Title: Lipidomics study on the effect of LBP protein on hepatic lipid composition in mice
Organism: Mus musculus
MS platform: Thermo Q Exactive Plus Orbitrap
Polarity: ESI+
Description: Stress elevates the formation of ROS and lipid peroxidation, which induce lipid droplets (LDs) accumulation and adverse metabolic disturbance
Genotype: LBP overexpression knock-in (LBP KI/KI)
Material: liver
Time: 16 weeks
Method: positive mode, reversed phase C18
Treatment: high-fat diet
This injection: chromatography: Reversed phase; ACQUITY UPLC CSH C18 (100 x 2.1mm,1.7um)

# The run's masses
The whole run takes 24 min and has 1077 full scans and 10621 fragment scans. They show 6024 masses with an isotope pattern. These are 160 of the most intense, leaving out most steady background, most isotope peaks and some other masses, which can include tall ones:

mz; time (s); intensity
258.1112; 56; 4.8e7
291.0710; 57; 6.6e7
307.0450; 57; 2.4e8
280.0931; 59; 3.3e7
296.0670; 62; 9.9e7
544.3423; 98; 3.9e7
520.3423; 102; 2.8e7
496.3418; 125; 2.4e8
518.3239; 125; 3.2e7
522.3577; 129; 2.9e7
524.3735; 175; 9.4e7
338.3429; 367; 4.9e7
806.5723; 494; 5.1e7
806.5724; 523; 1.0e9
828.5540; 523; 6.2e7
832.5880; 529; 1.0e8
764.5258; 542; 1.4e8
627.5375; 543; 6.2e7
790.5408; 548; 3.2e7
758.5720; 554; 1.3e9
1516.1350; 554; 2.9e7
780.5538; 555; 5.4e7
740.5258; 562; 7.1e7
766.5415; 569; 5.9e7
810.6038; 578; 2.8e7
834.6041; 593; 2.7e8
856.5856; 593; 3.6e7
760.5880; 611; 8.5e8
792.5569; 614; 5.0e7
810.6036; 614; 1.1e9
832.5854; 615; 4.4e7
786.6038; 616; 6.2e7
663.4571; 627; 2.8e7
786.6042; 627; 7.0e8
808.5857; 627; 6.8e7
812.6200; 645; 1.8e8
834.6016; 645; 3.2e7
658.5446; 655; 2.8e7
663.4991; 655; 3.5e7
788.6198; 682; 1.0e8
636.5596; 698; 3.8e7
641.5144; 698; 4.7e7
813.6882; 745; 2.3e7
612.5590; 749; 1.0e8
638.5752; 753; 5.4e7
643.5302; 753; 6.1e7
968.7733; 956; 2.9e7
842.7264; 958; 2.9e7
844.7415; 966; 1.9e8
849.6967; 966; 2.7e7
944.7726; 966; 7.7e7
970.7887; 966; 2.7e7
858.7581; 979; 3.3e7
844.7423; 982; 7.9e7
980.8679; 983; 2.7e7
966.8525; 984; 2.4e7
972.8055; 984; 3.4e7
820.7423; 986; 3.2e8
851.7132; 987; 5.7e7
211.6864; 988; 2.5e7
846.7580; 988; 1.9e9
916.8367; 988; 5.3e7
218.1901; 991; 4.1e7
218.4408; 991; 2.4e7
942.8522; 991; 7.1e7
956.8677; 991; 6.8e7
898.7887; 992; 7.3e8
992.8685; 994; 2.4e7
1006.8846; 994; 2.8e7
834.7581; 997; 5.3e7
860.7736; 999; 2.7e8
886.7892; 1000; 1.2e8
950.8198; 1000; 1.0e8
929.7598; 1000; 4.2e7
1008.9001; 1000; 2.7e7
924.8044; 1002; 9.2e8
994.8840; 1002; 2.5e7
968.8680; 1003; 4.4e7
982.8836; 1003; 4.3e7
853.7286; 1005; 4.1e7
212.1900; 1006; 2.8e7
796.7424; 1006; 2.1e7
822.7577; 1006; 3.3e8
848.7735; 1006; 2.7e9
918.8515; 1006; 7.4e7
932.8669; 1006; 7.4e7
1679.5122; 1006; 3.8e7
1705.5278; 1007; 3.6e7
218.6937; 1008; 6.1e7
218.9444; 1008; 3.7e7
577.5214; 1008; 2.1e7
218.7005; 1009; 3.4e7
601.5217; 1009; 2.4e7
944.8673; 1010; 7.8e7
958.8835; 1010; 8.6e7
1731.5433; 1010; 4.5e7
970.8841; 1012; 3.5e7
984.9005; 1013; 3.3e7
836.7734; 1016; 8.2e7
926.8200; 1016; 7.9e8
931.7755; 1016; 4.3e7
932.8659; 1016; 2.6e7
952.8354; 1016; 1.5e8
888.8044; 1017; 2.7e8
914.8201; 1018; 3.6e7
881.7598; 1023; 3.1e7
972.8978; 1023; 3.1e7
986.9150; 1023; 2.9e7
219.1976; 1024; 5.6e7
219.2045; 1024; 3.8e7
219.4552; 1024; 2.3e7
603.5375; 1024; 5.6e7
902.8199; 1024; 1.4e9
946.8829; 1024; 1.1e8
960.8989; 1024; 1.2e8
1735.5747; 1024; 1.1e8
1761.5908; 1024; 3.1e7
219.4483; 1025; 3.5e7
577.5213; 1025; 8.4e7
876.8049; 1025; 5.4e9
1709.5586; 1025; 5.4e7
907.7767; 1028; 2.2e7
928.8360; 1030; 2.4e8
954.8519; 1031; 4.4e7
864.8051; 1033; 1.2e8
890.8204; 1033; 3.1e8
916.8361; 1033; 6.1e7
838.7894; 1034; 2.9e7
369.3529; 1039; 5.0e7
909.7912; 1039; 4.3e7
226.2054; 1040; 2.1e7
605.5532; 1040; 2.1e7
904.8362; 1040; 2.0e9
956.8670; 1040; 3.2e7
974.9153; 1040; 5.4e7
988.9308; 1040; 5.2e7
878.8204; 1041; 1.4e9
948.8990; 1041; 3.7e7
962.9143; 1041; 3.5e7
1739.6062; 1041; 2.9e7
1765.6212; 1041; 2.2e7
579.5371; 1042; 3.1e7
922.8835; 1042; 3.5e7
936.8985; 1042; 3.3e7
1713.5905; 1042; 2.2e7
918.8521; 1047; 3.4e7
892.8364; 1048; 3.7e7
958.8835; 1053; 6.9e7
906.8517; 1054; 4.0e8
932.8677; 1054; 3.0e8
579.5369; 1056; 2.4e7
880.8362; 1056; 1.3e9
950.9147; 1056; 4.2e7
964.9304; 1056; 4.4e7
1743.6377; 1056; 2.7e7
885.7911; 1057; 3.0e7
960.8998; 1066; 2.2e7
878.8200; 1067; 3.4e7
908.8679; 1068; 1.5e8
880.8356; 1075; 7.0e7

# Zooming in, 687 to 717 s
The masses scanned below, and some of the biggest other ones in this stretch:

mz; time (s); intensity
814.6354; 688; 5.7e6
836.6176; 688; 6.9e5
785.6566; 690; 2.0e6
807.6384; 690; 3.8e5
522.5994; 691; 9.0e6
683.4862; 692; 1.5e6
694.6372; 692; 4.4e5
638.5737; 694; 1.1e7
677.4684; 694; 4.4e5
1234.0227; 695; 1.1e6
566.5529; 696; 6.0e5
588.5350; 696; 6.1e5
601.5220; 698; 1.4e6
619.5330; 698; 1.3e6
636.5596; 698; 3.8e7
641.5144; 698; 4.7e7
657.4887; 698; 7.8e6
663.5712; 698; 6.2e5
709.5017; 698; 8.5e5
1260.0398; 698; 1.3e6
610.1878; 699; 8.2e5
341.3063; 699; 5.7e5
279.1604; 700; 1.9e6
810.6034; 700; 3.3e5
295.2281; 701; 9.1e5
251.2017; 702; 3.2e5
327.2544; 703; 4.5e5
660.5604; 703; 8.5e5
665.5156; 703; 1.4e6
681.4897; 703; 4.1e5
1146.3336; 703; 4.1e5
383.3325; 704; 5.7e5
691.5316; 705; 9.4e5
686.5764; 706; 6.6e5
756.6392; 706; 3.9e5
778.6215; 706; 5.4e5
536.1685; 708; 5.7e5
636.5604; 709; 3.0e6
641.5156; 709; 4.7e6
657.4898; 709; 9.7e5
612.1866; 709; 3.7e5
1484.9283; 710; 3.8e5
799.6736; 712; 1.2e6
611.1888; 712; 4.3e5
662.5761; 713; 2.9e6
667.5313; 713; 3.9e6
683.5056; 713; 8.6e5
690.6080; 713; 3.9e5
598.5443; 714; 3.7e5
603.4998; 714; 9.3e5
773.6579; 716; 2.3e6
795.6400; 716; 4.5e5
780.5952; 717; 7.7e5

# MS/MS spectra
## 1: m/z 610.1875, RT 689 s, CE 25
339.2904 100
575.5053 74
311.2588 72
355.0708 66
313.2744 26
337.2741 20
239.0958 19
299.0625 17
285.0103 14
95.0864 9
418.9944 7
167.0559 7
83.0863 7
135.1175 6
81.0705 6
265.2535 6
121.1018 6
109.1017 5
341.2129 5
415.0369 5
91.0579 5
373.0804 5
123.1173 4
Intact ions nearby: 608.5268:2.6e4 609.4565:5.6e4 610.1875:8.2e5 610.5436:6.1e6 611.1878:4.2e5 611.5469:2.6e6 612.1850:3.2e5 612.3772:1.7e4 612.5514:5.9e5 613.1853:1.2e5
Reads as siloxane background ion. This scan alone may not settle the call. Estimated probability 0.93. The spectrum may be mixed.

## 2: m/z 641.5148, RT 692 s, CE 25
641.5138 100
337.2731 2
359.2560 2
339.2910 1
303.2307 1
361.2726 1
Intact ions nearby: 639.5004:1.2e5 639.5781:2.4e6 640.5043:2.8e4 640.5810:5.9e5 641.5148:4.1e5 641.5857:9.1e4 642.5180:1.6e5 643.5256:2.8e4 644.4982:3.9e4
Likely formula C39H70O5 ([M+Na]+, ion C39H70NaO5+).

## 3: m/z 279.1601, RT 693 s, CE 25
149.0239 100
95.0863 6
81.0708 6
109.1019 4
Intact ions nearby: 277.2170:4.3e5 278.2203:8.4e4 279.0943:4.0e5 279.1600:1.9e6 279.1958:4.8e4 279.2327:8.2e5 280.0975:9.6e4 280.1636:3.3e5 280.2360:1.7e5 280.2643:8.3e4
Likely formula C16H22O4 ([M+H]+, ion C16H23O4+). Estimated probability 0.95.
Assigned peaks:
149.0239 = C8H5O3+ loss of C8H18O
109.1019 = C8H13+ loss of C8H10O4
95.0863 = C7H11+ loss of C9H12O4
81.0708 = C6H9+ loss of C10H14O4

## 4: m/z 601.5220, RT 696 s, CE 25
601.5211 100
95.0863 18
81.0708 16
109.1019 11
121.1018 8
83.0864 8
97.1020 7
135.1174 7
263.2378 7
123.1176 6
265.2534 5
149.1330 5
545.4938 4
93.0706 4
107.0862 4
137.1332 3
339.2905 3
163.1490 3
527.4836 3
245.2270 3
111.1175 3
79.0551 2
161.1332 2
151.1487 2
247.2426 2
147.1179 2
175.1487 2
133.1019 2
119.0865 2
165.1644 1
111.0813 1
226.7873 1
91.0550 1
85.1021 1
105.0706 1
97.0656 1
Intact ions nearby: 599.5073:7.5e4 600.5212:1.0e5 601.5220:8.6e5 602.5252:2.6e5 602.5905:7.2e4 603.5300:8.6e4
Likely formula C39H70O5 ([M+H-H2O]+, ion C39H69O4+). Estimated probability 0.94.
Assigned peaks:
601.5211 = precursor
175.1487 = C13H19+
165.1644 = C12H21+
163.1490 = C12H19+
161.1332 = C12H17+
151.1487 = C11H19+
149.1330 = C11H17+
147.1179 = C11H15+
137.1332 = C10H17+
135.1174 = C10H15+
133.1019 = C10H13+
123.1176 = C9H15+
119.0865 = C9H11+
111.1175 = C8H15+
111.0813 = C7H11O+
109.1019 = C8H13+
107.0862 = C8H11+
105.0706 = C8H9+
97.1020 = C7H13+
97.0656 = C6H9O+
95.0863 = C7H11+
93.0706 = C7H9+
91.0550 = C7H7+
85.1021 = C6H13+
83.0864 = C6H11+
81.0708 = C6H9+
79.0551 = C6H7+

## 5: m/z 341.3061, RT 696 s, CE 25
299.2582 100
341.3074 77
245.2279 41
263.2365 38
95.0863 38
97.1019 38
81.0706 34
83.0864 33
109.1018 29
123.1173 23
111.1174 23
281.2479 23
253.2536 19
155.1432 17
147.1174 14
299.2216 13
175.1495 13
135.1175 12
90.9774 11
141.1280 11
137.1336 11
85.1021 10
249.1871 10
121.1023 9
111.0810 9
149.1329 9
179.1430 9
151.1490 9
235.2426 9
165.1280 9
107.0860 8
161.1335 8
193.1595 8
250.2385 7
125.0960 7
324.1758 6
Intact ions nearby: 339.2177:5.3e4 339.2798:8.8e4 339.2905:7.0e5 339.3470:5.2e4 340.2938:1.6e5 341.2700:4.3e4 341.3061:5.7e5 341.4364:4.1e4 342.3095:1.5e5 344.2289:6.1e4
Likely formula C21H40O3 ([M+H]+, ion C21H41O3+). Estimated probability 0.84.
Assigned peaks:
341.3074 = precursor
245.2279 = C18H29+
175.1495 = C13H19+
165.1280 = C11H17O+
161.1335 = C12H17+
151.1490 = C11H19+ loss of C10H22O3
149.1329 = C11H17+
147.1174 = C11H15+
141.1280 = C9H17O+
137.1336 = C10H17+
135.1175 = C10H15+
123.1173 = C9H15+
111.1174 = C8H15+
111.0810 = C7H11O+
109.1018 = C8H13+
107.0860 = C8H11+
97.1019 = C7H13+
95.0863 = C7H11+
85.1021 = C6H13+
83.0864 = C6H11+
81.0706 = C6H9+

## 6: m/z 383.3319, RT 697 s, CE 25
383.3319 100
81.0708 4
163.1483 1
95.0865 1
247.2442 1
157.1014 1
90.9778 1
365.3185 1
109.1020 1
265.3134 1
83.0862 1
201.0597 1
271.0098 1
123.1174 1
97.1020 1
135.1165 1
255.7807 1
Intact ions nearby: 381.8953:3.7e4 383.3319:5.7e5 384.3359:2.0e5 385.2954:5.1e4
Ion formula C27H43O+; adduct and structure open. Estimated probability 0.97. Likely class: Steroids and steroid derivatives. This scan alone may not settle the call.
Chance of each structure:
3,5-cholestadien-7-one, CC(C)CCCC(C)C1CCC2C3C(=O)C=C4C=CCCC4(C)C3CCC12C as [M+H]+: 34%
CC(C)CCCC(C)C1CCC2C3=CC=C4CC(=O)CCC4(C)C3CCC21C as [M+H]+: 11%
7-Oxocholesterol, CC(C)CCCC(C)C1CCC2C3C(=O)C=C4CC(O)CCC4(C)C3CCC12C as [M+H-H2O]+: 5%
CC(C)CCCC(C)C1CCC2C3C(C=O)=C4C=CCCC4(C)C3CCC12C as [M+H]+: 4%
CC(C)CCCC(C)C1CCC2C3CC(=O)C4=CC=CCC4(C)C3CCC12C as [M+H]+: 3%
other: 43%
Assigned peaks:
383.3319 = precursor
247.2442 = C18H31+ loss of C9H12O
123.1174 = C9H15+
109.1020 = C8H13+
97.1020 = C7H13+
95.0865 = C7H11+
83.0862 = C6H11+
81.0708 = C6H9+

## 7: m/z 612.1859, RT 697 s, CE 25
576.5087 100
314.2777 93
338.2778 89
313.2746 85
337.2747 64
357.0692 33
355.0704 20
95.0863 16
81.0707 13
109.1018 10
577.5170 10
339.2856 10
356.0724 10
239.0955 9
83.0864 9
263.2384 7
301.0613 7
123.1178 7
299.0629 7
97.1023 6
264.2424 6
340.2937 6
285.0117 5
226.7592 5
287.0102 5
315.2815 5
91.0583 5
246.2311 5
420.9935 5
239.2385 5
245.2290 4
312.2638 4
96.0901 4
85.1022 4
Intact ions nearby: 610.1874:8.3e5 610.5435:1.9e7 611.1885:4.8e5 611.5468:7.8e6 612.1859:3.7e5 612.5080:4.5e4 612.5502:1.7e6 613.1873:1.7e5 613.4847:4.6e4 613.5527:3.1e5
By mass alone: 123.1178 C9H15+, 109.1018 C8H13+, 97.1023 C7H13+, 95.0863 C7H11+, 83.0864 C6H11+, 81.0707 C6H9+. The spectrum may be mixed.

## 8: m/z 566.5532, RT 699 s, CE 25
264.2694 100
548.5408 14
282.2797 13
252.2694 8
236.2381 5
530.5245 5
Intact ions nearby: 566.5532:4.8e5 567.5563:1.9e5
Level 3: Cer 18:1;O2/18:0 | C36H71NO3 | [M+H]+.

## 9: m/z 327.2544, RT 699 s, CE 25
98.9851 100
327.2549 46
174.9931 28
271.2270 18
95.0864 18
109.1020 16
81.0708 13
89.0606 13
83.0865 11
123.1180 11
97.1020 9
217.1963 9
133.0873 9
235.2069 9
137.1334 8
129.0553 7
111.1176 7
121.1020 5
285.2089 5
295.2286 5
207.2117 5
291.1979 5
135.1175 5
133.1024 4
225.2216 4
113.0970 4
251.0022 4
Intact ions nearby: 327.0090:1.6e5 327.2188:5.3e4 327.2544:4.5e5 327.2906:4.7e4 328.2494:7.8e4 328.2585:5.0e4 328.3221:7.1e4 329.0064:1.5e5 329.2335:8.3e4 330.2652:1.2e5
Ion formula C19H35O4+; adduct and structure open. This scan alone may not settle the call.

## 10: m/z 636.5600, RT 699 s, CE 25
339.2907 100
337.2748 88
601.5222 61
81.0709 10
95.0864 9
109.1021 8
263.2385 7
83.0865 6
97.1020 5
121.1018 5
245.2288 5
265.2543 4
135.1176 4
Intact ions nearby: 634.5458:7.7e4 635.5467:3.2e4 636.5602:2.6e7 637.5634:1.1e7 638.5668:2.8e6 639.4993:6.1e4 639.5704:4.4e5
Elutes with scan 2, and together they fit one molecule, C39H70O5, as [M+Na]+ there and [M+NH4]+ here. diacylglycerol; DG 18:1_18:2; C39H70O5; [M+NH4]+.
Assigned peaks:
601.5222 = C39H69O4+ loss of H2O + NH3
265.2543 = C18H33O+
263.2385 = C18H31O+
245.2288 = C18H29+
135.1176 = C10H15+
109.1021 = C8H13+
97.1020 = C7H13+
95.0864 = C7H11+
83.0865 = C6H11+
81.0709 = C6H9+

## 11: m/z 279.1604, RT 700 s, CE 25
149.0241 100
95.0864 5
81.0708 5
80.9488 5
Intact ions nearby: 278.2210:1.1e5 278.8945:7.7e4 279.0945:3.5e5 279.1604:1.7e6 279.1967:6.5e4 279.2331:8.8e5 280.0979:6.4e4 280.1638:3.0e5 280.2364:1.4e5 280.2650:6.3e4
Likely formula C16H22O4 ([M+H]+, ion C16H23O4+). Estimated probability 0.97. Likely class: Benzene and substituted derivatives.
Assigned peaks:
149.0241 = C8H5O3+ loss of C8H18O
95.0864 = C7H11+ loss of C9H12O4
81.0708 = C6H9+ loss of C10H14O4

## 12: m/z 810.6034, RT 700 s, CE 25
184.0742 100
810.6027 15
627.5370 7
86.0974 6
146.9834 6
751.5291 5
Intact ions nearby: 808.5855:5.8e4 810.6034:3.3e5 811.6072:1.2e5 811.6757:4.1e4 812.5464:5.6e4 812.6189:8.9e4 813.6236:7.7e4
Likely formula C46H84NO8P ([M+H]+, ion C46H85NO8P+). Estimated probability 0.90.
Assigned peaks:
810.6027 = precursor
184.0742 = C5H15NO4P+
86.0974 = C5H12N+

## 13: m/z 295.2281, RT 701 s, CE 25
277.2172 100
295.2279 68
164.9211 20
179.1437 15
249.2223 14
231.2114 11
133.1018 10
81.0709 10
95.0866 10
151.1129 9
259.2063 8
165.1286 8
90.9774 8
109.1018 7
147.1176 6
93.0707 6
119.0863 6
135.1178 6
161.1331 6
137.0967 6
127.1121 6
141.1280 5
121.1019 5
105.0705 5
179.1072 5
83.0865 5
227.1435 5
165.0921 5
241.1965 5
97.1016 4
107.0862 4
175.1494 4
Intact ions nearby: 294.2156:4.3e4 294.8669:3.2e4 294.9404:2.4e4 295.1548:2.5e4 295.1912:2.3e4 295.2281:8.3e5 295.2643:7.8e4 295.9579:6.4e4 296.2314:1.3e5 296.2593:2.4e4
Likely formula C18H30O3 ([M+H]+, ion C18H31O3+).

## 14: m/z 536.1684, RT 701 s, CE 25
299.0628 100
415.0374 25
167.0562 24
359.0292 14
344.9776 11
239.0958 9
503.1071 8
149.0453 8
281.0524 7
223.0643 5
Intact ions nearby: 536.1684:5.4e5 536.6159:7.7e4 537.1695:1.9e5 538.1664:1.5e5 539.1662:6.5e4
Reads as siloxane background ion. Estimated probability 0.95.

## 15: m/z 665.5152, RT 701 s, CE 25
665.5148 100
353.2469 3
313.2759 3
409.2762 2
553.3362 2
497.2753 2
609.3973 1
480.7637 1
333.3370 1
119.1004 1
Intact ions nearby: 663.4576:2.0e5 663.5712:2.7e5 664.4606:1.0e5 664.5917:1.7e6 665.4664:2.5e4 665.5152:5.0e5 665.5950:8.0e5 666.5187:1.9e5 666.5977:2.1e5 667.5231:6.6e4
Ion formula probably C41H70NaO5+. The spectrum may be mixed.
Assigned peaks:
665.5148 = precursor
409.2762 = C25H38NaO3+
353.2469 = C22H34NaO2+
313.2759 = C19H37O3+

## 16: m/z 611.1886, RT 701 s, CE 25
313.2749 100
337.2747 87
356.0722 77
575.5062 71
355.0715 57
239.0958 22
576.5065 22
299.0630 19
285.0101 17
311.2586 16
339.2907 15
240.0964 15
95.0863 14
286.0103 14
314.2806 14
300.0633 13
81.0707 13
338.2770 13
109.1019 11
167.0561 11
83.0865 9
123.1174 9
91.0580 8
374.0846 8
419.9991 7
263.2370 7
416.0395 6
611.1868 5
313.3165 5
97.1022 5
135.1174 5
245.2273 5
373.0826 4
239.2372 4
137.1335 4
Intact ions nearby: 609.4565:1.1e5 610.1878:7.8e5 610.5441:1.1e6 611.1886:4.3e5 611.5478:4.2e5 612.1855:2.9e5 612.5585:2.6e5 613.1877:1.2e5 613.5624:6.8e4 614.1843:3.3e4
By mass alone: 123.1174 C9H15+, 109.1019 C8H13+, 95.0863 C7H11+, 83.0865 C6H11+, 81.0707 C6H9+.

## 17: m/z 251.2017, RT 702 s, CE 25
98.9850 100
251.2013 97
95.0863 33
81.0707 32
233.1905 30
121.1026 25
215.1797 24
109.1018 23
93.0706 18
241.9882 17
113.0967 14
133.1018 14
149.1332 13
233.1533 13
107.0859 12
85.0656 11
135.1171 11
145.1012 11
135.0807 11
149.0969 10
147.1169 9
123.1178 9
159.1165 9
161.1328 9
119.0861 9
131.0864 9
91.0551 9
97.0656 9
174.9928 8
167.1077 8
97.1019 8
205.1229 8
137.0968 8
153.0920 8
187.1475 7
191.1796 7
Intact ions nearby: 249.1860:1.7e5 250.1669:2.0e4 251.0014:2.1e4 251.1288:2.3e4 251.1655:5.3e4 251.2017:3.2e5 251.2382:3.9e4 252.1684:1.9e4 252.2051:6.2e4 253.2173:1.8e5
Ion formula C16H27O2+; adduct and structure open. Estimated probability 1.00.
Assigned peaks:
251.2013 = precursor
167.1077 = C10H15O2+ loss of C6H12
153.0920 = C9H13O2+ loss of C7H14
149.1332 = C11H17+ loss of C5H10O2
149.0969 = C10H13O+ loss of C6H14O
137.0968 = C9H13O+ loss of C7H14O
135.1171 = C10H15+ loss of C6H12O2
135.0807 = C9H11O+ loss of C7H16O
133.1018 = C10H13+ loss of C6H14O2
131.0864 = C10H11+
123.1178 = C9H15+ loss of C7H12O2
119.0861 = C9H11+ loss of C7H16O2
113.0967 = C7H13O+ loss of C9H14O
109.1018 = C8H13+ loss of C8H14O2
107.0859 = C8H11+ loss of C8H16O2
97.1019 = C7H13+ loss of C9H14O2
97.0656 = C6H9O+ loss of C10H18O
95.0863 = C7H11+ loss of C9H16O2
93.0706 = C7H9+ loss of C9H18O2
91.0551 = C7H7+ loss of C9H20O2
85.0656 = C5H9O+ loss of C11H18O
81.0707 = C6H9+ loss of C10H18O2

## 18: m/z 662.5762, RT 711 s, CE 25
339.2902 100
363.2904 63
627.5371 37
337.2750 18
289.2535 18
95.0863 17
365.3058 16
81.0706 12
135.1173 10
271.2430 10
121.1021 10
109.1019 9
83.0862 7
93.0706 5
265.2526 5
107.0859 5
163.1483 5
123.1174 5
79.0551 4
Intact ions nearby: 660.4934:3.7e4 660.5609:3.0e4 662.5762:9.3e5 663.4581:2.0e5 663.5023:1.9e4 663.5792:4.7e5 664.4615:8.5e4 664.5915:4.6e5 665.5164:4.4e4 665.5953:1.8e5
DG 18:1_20:3, C41H72O5, [M+NH4]+; diacylglycerol by its class-specific fragments. Chain lengths come from the fragments; sn-positions and double-bond positions are open.
Assigned peaks:
135.1173 = C10H15+
123.1174 = C9H15+
109.1019 = C8H13+
107.0859 = C8H11+
95.0863 = C7H11+
93.0706 = C7H9+
83.0862 = C6H11+
81.0706 = C6H9+
79.0551 = C6H7+

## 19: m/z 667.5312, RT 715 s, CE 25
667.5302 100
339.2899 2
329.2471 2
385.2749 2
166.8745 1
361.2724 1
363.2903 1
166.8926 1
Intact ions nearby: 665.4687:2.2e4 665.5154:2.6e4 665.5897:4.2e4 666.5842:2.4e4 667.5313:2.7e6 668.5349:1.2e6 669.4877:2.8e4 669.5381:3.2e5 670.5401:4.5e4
Appears at about the same time as scan 18, and the two masses fit one molecule, C41H72O5, as [M+NH4]+ there and [M+Na]+ here. So this ion is probably C41H72NaO5+.
Assigned peaks:
667.5302 = precursor
385.2749 = C23H38NaO3+
363.2903 = C21H40NaO3+
339.2899 = C19H40NaO3+
329.2471 = C20H34NaO2+

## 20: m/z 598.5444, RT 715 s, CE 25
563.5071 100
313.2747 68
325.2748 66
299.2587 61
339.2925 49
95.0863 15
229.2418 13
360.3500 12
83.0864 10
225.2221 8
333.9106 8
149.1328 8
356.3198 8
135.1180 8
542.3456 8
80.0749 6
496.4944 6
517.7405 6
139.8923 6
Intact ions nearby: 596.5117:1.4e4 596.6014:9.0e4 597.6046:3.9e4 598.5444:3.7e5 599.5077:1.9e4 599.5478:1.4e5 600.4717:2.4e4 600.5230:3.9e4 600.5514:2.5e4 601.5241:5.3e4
Fragments are those of a diacylglycerol. Mass fits DG 33:1, C36H68O5, as [M+NH4]+. Sum composition; the individual chains are not resolved.
Assigned peaks:
563.5071 = C36H67O4+ loss of H2O + NH3
360.3500 = C21H46NO3+
356.3198 = C21H42NO3+
339.2925 = C21H39O3+
149.1328 = C11H17+
135.1180 = C10H15+
95.0863 = C7H11+
83.0864 = C6H11+

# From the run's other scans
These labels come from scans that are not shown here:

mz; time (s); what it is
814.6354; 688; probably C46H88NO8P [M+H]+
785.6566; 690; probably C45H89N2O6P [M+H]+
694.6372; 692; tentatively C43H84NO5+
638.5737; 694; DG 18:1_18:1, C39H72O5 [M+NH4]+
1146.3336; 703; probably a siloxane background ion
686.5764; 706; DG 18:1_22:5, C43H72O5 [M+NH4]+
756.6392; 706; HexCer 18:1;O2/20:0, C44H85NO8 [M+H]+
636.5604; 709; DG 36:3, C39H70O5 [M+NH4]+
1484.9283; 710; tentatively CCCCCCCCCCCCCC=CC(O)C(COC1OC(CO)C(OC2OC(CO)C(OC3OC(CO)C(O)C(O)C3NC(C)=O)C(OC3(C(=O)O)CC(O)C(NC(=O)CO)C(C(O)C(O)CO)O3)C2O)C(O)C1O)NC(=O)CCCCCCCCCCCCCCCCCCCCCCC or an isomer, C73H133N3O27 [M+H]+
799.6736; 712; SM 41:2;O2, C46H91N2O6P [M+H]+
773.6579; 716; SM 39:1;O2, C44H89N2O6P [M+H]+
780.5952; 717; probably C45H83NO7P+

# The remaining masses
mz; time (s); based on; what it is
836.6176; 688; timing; probably [M+Na]+ of the molecule that gives 814.6354 (C46H88NO8P)
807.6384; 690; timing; probably [M+Na]+ of the molecule that gives 785.6566 (C45H89N2O6P)
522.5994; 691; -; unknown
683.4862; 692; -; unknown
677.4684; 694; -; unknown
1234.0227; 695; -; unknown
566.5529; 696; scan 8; Cer 18:1;O2/18:0, C36H71NO3 [M+H]+
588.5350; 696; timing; probably [M+Na]+ of the molecule that gives 566.5529 (Cer 18:1;O2/18:0)
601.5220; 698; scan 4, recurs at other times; probably C39H70O5 [M+H-H2O]+ (perhaps background, or a peak's tail)
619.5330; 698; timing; probably [M+H]+ of the molecule that gives 636.5596 (DG 18:1_18:2)
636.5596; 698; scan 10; DG 18:1_18:2, C39H70O5 [M+NH4]+
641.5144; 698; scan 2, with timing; probably [M+Na]+ of the molecule that gives 636.5596 (DG 18:1_18:2)
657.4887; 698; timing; probably [M+K]+ of the molecule that gives 636.5596 (DG 18:1_18:2)
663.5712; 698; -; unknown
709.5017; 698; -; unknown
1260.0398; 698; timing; probably [2M+Na]+ of the molecule that gives 636.5596 (DG 18:1_18:2)
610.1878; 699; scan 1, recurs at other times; probably a siloxane background ion (perhaps background, or a peak's tail)
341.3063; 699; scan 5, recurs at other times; probably C21H40O3 [M+H]+ (perhaps background, or a peak's tail)
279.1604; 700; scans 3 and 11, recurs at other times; probably C16H22O4 [M+H]+ (perhaps background, or a peak's tail)
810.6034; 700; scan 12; probably C46H84NO8P [M+H]+
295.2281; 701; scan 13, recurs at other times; probably C18H30O3 [M+H]+ (perhaps background, or a peak's tail)
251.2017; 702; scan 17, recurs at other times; C16H27O2+ (perhaps background, or a peak's tail)
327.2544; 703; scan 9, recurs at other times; probably C19H35O4+ (perhaps background, or a peak's tail)
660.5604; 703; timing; probably [M+NH4]+ of the molecule that gives 665.5156 (tentatively C41H70O5)
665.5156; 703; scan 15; tentatively C41H70NaO5+ (the spectrum may be mixed), which with 660.5604 and 681.4897 fits [M+Na]+ of C41H70O5
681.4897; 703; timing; probably [M+K]+ of the molecule that gives 665.5156 (tentatively C41H70O5)
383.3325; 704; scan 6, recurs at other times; probably C27H43O+ (perhaps background, or a peak's tail)
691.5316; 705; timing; probably [M+Na]+ of the molecule that gives 686.5764 (DG 18:1_22:5)
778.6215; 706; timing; probably [M+Na]+ of the molecule that gives 756.6392 (HexCer 18:1;O2/20:0)
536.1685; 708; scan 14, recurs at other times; probably a siloxane background ion (perhaps background, or a peak's tail)
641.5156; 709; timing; probably [M+Na]+ of the molecule that gives 636.5604 (DG 36:3)
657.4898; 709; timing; probably [M+K]+ of the molecule that gives 636.5604 (DG 36:3)
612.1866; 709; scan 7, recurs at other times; unknown (perhaps background, or a peak's tail)
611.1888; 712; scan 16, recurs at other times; unknown (perhaps background, or a peak's tail)
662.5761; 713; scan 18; DG 18:1_20:3, C41H72O5 [M+NH4]+
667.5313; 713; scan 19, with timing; probably [M+Na]+ of the molecule that gives 662.5761 (DG 18:1_20:3)
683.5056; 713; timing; probably [M+K]+ of the molecule that gives 662.5761 (DG 18:1_20:3)
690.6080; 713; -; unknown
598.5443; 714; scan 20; DG 33:1, C36H68O5 [M+NH4]+
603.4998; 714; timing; probably [M+Na]+ of the molecule that gives 598.5443 (DG 33:1)
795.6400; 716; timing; probably [M+Na]+ of the molecule that gives 773.6579 (SM 39:1;O2)

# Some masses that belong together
- At 688 s, 2 masses probably come from one molecule, C46H88NO8P: 814.6354 [M+H]+ and 836.6176 [M+Na]+.
- At 690 s, 2 masses probably come from one molecule, C45H89N2O6P: 785.6566 [M+H]+ and 807.6384 [M+Na]+.
- At 696 s, 2 masses probably come from one molecule, Cer 18:1;O2/18:0 (C36H71NO3): 566.5529 [M+H]+ and 588.5350 [M+Na]+.
- At 698 s, 5 masses probably come from one molecule, DG 18:1_18:2 (C39H70O5): 636.5596 [M+NH4]+, 619.5330 [M+H]+, 641.5144 [M+Na]+, 657.4887 [M+K]+ and 1260.0398 [2M+Na]+.
- At 703 s, 3 masses probably come from one molecule, C41H70O5: 665.5156 [M+Na]+, 660.5604 [M+NH4]+ and 681.4897 [M+K]+.
- At 706 s, 2 masses probably come from one molecule, DG 18:1_22:5 (C43H72O5): 686.5764 [M+NH4]+ and 691.5316 [M+Na]+.
- At 706 s, 2 masses probably come from one molecule, HexCer 18:1;O2/20:0 (C44H85NO8): 756.6392 [M+H]+ and 778.6215 [M+Na]+.
- At 709 s, 3 masses probably come from one molecule, DG 36:3 (C39H70O5): 636.5604 [M+NH4]+, 641.5156 [M+Na]+ and 657.4898 [M+K]+.
- At 713 s, 3 masses probably come from one molecule, DG 18:1_20:3 (C41H72O5): 662.5761 [M+NH4]+, 667.5313 [M+Na]+ and 683.5056 [M+K]+.
- At 714 s, 2 masses probably come from one molecule, DG 33:1 (C36H68O5): 598.5443 [M+NH4]+ and 603.4998 [M+Na]+.
- At 716 s, 2 masses probably come from one molecule, SM 39:1;O2 (C44H89N2O6P): 773.6579 [M+H]+ and 795.6400 [M+Na]+.